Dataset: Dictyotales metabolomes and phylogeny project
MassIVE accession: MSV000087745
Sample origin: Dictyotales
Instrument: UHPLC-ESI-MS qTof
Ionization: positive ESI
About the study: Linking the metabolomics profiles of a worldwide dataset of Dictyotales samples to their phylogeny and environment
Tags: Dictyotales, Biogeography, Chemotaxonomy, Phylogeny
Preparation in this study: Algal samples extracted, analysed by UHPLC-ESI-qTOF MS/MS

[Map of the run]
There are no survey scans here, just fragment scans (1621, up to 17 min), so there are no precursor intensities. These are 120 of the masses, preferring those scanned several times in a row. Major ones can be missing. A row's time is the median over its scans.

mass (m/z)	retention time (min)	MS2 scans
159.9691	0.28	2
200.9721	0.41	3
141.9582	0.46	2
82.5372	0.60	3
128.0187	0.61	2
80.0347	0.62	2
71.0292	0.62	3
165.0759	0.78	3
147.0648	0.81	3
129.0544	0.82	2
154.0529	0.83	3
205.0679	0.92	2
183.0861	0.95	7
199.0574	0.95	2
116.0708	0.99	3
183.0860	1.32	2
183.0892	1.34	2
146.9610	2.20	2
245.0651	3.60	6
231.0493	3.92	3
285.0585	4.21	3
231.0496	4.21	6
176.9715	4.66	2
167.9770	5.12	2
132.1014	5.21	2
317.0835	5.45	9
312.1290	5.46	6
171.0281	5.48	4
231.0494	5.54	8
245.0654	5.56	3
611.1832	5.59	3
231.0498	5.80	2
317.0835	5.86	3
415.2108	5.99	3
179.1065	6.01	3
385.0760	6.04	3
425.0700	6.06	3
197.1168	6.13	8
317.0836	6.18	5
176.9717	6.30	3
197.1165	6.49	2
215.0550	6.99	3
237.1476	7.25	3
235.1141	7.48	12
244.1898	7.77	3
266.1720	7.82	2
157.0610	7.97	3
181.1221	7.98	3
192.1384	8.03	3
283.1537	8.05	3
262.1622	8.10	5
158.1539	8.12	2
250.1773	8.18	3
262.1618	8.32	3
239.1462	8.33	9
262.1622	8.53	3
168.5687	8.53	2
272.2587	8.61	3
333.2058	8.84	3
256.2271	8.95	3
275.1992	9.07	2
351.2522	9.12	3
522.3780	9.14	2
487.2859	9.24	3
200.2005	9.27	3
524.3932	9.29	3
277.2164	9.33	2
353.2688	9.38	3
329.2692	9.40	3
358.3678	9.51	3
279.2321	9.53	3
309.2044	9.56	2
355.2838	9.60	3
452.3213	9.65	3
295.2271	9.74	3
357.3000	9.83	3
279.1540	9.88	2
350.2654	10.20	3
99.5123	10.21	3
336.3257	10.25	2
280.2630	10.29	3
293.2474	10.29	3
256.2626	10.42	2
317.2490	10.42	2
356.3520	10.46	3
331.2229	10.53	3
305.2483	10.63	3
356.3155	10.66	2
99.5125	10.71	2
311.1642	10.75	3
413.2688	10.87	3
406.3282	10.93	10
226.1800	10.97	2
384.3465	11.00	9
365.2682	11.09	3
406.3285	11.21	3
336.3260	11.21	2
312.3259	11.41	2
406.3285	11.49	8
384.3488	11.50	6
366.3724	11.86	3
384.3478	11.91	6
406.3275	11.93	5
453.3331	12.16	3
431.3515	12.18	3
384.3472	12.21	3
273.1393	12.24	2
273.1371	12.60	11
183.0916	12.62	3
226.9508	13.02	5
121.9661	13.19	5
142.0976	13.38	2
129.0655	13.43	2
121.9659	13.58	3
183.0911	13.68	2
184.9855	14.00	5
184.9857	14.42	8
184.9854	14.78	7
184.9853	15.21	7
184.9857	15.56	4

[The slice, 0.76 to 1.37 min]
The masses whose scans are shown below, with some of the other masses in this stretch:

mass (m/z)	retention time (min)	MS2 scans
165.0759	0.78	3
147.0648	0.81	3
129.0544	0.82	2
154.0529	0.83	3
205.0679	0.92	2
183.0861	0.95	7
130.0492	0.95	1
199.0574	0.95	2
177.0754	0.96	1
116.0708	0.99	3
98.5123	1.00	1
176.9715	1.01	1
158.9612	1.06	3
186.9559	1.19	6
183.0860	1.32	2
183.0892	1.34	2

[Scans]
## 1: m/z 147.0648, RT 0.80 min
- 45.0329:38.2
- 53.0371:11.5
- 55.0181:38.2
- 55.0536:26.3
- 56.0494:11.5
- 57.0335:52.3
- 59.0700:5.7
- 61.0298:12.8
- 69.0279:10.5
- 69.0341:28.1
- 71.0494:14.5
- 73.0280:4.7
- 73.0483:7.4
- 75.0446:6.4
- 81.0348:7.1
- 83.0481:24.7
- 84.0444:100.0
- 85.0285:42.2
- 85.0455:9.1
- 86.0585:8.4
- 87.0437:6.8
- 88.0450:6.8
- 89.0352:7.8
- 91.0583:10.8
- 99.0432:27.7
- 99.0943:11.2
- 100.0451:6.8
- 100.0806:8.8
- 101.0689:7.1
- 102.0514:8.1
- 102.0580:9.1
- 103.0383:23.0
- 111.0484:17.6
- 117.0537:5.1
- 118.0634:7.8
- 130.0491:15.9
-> Likely formula C6H10O4 ([M+H]+, ion C6H11O4+). (p = 0.71).
Possible structures for C6H10O4 [M+H]+ (probability): 0.10 Isosorbide, OC1COC2C(O)COC12; 0.03 2,6-dioxabicyclo[3.2.1]octane-4,8-diol, OC1COC2COC1C2O; 0.03 5-hydroxy-2-methyl-1,3-dioxane-4-carbaldehyde, CC1OCC(O)C(C=O)O1; 0.84 something else
Peak formulas, by exact mass: 117.0537 C5H9O3+ (loss of CH2O); 103.0383 C4H7O3+ (loss of C2H4O); 99.0432 C5H7O2+ (loss of CH4O2); 87.0437 C4H7O2+ (loss of C2H4O2); 85.0285 C4H5O2+ (loss of C2H6O2); 75.0446 C3H7O2+ (loss of C3H4O2); 73.0280 C3H5O2+ (loss of C3H6O2); 71.0494 C4H7O+ (loss of C2H4O3); 69.0341 C4H5O+ (loss of C2H6O3); 57.0335 C3H5O+ (loss of C3H6O3); 55.0536 C4H7+ (loss of C2H4O4); 55.0181 C3H3O+ (loss of C3H8O3); 45.0329 C2H5O+

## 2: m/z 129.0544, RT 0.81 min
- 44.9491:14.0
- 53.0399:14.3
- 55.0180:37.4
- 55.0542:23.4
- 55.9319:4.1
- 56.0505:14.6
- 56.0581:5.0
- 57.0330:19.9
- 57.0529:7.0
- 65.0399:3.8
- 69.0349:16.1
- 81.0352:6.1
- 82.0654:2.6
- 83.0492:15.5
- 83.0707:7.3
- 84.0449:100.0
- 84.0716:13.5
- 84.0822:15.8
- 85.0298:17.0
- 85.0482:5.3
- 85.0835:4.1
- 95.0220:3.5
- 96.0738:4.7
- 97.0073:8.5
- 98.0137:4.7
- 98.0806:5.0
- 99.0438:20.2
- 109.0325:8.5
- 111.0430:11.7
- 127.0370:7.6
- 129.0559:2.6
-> Appears at about the same time as scan 1, and together they fit one molecule, C6H10O4, as [M+H]+ there and [M+H-H2O]+ here. Going by this scan only: Mass differences fit H2O to 111.0430, CH2O to 99.0438, CH2O2 to 83.0492, C2H2O3 to 55.0542. Small ions: 84.0449 C4H6NO+, 57.0330 C3H5O+, 55.0542 C4H7+, 55.0180 C3H3O+. Possible markers: 84.0449 (glutamate or glutamine fragment). Formula: undetermined. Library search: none.

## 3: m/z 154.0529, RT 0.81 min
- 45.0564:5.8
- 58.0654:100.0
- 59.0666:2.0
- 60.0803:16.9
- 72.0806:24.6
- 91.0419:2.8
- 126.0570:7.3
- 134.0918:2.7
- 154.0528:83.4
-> Likely formula C4H11NO3S ([M+H]+, ion C4H12NO3S+). A better scan would help confirm this. (p = 0.90).
Possible structures for C4H11NO3S [M+H]+ (probability): 0.20 2-(ethylamino)ethanesulfonic acid, CCNCCS(=O)(=O)O; 0.12 2-(Dimethylamino)ethanesulfonic acid, CN(C)CCS(=O)(=O)O; 0.68 something else
Peak formulas, by exact mass: 154.0528 C4H12NO3S+ (precursor); 72.0806 C4H10N+ (loss of H2O3S); 60.0803 C3H10N+ (loss of CH2O3S); 58.0654 C3H8N+ (loss of CH4O3S)

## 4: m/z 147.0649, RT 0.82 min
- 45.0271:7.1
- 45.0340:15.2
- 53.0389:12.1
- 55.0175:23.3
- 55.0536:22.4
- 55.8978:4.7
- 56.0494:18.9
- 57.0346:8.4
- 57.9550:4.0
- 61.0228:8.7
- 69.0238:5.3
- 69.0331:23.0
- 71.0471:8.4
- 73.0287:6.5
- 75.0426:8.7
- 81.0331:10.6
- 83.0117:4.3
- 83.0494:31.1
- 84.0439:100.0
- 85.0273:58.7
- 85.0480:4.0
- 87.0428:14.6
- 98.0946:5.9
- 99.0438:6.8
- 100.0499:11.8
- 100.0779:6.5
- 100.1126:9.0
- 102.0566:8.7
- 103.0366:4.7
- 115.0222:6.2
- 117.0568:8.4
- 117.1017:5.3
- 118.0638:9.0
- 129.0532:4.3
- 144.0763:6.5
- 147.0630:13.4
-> Composition C6H11O4+; not identified further. A better scan would help confirm this.

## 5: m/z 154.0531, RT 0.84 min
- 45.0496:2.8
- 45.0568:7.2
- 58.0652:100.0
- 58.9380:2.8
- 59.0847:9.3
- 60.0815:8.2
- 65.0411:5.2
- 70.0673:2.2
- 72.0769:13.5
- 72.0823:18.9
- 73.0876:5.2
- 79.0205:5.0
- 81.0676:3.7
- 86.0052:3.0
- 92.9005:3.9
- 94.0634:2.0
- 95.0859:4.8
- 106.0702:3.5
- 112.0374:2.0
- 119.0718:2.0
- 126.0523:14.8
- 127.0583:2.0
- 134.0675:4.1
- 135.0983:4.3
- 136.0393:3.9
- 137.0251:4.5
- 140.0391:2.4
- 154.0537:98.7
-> Likely formula C4H11NO3S ([M+H]+, ion C4H12NO3S+). (p = 0.89).
Possible structures for C4H11NO3S [M+H]+ (probability): 0.11 2-(Dimethylamino)ethanesulfonic acid, CN(C)CCS(=O)(=O)O; 0.05 2-(ethylamino)ethanesulfonic acid, CCNCCS(=O)(=O)O; 0.84 something else
Peak formulas, by exact mass: 154.0537 C4H12NO3S+ (precursor); 79.0205 C2H7OS+ (loss of C2H5NO2); 60.0815 C3H10N+ (loss of CH2O3S); 59.0847 C4H11+ (loss of HNO3S); 58.0652 C3H8N+ (loss of CH4O3S)

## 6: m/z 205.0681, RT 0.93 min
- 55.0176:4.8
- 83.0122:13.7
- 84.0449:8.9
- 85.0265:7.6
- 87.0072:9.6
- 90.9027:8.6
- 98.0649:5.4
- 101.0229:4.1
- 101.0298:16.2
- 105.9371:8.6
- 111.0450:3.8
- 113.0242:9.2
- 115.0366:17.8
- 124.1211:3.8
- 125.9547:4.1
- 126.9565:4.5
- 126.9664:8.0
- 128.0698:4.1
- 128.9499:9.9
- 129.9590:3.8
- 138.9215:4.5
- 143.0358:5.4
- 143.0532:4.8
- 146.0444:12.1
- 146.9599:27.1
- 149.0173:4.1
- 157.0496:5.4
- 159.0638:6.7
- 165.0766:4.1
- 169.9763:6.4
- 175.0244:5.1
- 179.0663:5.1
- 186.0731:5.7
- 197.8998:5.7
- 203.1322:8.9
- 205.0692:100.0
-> Ion formula probably C6H14NaO6+. A better scan would help confirm this.

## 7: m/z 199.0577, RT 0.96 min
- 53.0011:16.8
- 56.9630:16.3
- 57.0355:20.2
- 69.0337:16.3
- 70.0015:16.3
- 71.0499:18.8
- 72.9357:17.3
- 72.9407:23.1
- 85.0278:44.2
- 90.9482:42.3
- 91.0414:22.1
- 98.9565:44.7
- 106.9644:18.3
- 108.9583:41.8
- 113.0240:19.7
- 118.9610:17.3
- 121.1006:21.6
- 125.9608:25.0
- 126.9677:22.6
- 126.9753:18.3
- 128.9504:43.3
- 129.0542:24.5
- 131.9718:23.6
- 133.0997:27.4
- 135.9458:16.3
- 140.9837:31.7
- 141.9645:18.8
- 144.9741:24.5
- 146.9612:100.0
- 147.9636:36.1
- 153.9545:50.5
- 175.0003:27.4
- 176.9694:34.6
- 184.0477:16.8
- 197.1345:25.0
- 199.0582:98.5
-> Composition C7H12NaO5+; not identified further. Another ion of the same compound would help confirm this. Much of the strong signal is not assigned to this ion.

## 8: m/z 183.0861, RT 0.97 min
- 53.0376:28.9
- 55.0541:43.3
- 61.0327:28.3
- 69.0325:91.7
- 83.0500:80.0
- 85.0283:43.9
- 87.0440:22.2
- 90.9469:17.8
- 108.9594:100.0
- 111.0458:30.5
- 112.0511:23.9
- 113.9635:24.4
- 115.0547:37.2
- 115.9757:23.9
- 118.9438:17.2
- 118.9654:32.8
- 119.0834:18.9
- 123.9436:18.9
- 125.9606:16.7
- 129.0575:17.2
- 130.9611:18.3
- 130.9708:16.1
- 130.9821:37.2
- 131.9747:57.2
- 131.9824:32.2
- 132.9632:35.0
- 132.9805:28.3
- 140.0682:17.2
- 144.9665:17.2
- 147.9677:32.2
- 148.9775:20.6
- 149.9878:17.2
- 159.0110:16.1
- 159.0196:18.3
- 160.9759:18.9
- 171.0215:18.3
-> Small ions: 83.0500 C5H7O+. Formula: undetermined. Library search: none.

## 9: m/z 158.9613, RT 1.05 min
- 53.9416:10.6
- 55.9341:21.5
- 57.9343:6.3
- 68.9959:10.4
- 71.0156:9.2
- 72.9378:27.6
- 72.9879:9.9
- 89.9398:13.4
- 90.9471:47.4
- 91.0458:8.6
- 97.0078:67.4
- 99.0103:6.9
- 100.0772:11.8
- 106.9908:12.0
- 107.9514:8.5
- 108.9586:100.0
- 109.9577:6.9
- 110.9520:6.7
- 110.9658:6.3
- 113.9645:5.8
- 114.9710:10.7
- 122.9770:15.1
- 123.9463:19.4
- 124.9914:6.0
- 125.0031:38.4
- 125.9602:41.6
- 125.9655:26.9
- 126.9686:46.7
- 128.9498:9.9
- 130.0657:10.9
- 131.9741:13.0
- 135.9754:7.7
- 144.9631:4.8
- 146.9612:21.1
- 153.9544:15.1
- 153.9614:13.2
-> Likely salt cluster ion. (p = 0.80)

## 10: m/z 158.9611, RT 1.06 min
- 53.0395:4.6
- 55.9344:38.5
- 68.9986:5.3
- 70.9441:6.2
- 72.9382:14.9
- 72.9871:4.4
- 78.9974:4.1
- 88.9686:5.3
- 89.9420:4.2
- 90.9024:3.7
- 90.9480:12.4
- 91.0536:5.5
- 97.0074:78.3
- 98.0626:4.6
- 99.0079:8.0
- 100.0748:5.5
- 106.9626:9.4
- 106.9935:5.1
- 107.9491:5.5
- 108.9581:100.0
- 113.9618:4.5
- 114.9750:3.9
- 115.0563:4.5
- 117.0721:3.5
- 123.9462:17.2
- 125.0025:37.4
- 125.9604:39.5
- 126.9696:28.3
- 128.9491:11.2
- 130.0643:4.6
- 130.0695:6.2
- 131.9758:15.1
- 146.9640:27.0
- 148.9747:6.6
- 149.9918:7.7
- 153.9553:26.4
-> Likely inorganic or metal-containing ion. (p = 0.80)

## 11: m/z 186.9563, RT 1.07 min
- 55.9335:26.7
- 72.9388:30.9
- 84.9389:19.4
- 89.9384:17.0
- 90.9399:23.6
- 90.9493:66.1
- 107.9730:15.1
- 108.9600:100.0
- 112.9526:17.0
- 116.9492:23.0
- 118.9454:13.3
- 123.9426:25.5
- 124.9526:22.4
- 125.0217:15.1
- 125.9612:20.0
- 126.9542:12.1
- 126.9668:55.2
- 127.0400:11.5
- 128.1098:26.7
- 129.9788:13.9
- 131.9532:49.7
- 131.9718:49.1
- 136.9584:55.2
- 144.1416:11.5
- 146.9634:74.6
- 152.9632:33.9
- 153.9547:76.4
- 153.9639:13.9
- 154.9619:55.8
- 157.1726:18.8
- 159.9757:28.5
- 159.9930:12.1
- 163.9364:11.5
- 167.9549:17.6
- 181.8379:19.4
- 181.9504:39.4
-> Likely inorganic or metal-containing ion. (p = 0.65)

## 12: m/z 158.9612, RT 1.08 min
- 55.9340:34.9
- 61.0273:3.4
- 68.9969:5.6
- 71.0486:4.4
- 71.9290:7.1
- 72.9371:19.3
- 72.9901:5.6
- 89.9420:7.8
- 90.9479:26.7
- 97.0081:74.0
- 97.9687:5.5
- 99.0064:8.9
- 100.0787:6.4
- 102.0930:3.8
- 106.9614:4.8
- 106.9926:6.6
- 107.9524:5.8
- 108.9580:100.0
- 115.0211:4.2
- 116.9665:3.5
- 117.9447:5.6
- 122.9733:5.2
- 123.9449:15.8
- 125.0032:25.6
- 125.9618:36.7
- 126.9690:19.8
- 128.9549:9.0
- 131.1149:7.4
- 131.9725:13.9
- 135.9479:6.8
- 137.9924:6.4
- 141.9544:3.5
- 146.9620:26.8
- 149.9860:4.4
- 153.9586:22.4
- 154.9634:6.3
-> Likely inorganic or metal-containing ion. (p = 0.80)

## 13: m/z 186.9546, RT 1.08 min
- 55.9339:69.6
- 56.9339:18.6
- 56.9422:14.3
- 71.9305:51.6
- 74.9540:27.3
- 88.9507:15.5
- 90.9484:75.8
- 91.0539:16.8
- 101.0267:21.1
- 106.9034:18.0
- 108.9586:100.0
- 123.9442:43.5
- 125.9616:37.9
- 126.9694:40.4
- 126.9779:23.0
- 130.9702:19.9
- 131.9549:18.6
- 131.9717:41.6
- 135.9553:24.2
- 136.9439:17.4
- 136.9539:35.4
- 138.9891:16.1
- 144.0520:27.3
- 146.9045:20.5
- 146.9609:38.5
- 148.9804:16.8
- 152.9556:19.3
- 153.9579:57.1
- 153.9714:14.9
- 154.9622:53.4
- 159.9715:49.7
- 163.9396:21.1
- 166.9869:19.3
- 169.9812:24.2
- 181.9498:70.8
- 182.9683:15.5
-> Likely inorganic or metal-containing ion. (p = 0.65)

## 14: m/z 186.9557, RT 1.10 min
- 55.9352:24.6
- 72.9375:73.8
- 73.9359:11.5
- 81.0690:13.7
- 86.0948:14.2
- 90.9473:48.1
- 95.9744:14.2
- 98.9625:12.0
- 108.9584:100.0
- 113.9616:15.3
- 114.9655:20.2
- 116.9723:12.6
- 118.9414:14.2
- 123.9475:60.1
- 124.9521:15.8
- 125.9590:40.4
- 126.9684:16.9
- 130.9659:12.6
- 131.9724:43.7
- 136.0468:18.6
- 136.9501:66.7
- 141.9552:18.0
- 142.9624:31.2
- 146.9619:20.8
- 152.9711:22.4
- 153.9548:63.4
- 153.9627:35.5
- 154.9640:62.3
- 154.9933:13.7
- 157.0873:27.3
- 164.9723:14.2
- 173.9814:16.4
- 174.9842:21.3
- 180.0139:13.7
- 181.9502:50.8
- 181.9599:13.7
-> Likely inorganic or metal-containing ion. (p = 0.65)

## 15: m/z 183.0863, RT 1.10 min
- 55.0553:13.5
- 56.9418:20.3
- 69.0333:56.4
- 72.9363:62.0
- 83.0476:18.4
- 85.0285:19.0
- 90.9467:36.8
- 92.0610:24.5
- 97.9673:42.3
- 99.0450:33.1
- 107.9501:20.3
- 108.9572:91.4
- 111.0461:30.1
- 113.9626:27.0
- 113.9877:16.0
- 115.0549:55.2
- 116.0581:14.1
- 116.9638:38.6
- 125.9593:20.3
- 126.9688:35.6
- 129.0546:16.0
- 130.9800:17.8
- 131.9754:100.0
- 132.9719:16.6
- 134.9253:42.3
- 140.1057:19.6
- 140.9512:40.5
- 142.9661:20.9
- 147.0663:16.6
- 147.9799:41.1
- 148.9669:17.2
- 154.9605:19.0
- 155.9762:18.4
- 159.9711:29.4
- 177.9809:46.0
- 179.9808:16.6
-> Mass differences fit 2 H2O to 147.0663, 3 H2O to 129.0546. Formula: undetermined. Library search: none.

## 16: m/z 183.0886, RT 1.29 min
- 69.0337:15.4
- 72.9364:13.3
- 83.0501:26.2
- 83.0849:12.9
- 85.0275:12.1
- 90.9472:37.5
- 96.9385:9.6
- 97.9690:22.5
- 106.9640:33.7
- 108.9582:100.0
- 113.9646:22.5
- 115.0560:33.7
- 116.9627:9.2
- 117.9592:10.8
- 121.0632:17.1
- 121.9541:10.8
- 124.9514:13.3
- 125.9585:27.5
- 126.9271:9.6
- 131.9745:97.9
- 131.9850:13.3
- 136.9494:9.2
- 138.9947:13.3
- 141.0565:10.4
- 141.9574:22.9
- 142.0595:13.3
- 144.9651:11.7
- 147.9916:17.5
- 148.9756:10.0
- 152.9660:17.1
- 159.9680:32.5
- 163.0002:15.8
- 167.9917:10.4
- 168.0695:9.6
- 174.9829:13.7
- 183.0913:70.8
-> Formula: undetermined. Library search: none.

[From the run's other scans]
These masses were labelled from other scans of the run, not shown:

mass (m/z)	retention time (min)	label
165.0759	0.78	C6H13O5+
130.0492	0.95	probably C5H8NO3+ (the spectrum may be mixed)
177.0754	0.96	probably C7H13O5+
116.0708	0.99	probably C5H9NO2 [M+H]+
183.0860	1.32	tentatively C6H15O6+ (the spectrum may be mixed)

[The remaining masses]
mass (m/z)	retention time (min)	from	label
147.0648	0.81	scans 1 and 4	probably C6H10O4 [M+H]+
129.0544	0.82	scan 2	unknown
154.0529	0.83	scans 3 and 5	probably C4H11NO3S [M+H]+
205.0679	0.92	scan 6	tentatively C6H14NaO6+
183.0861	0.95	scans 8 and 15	unknown
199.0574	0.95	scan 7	probably C7H12NaO5+ (the spectrum may be mixed)
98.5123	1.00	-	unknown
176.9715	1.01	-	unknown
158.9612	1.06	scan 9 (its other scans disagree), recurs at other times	probably a salt cluster ion (perhaps background, or a peak's tail)
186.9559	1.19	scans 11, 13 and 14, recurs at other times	probably an inorganic or metal-containing ion (perhaps background, or a peak's tail)
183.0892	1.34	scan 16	unknown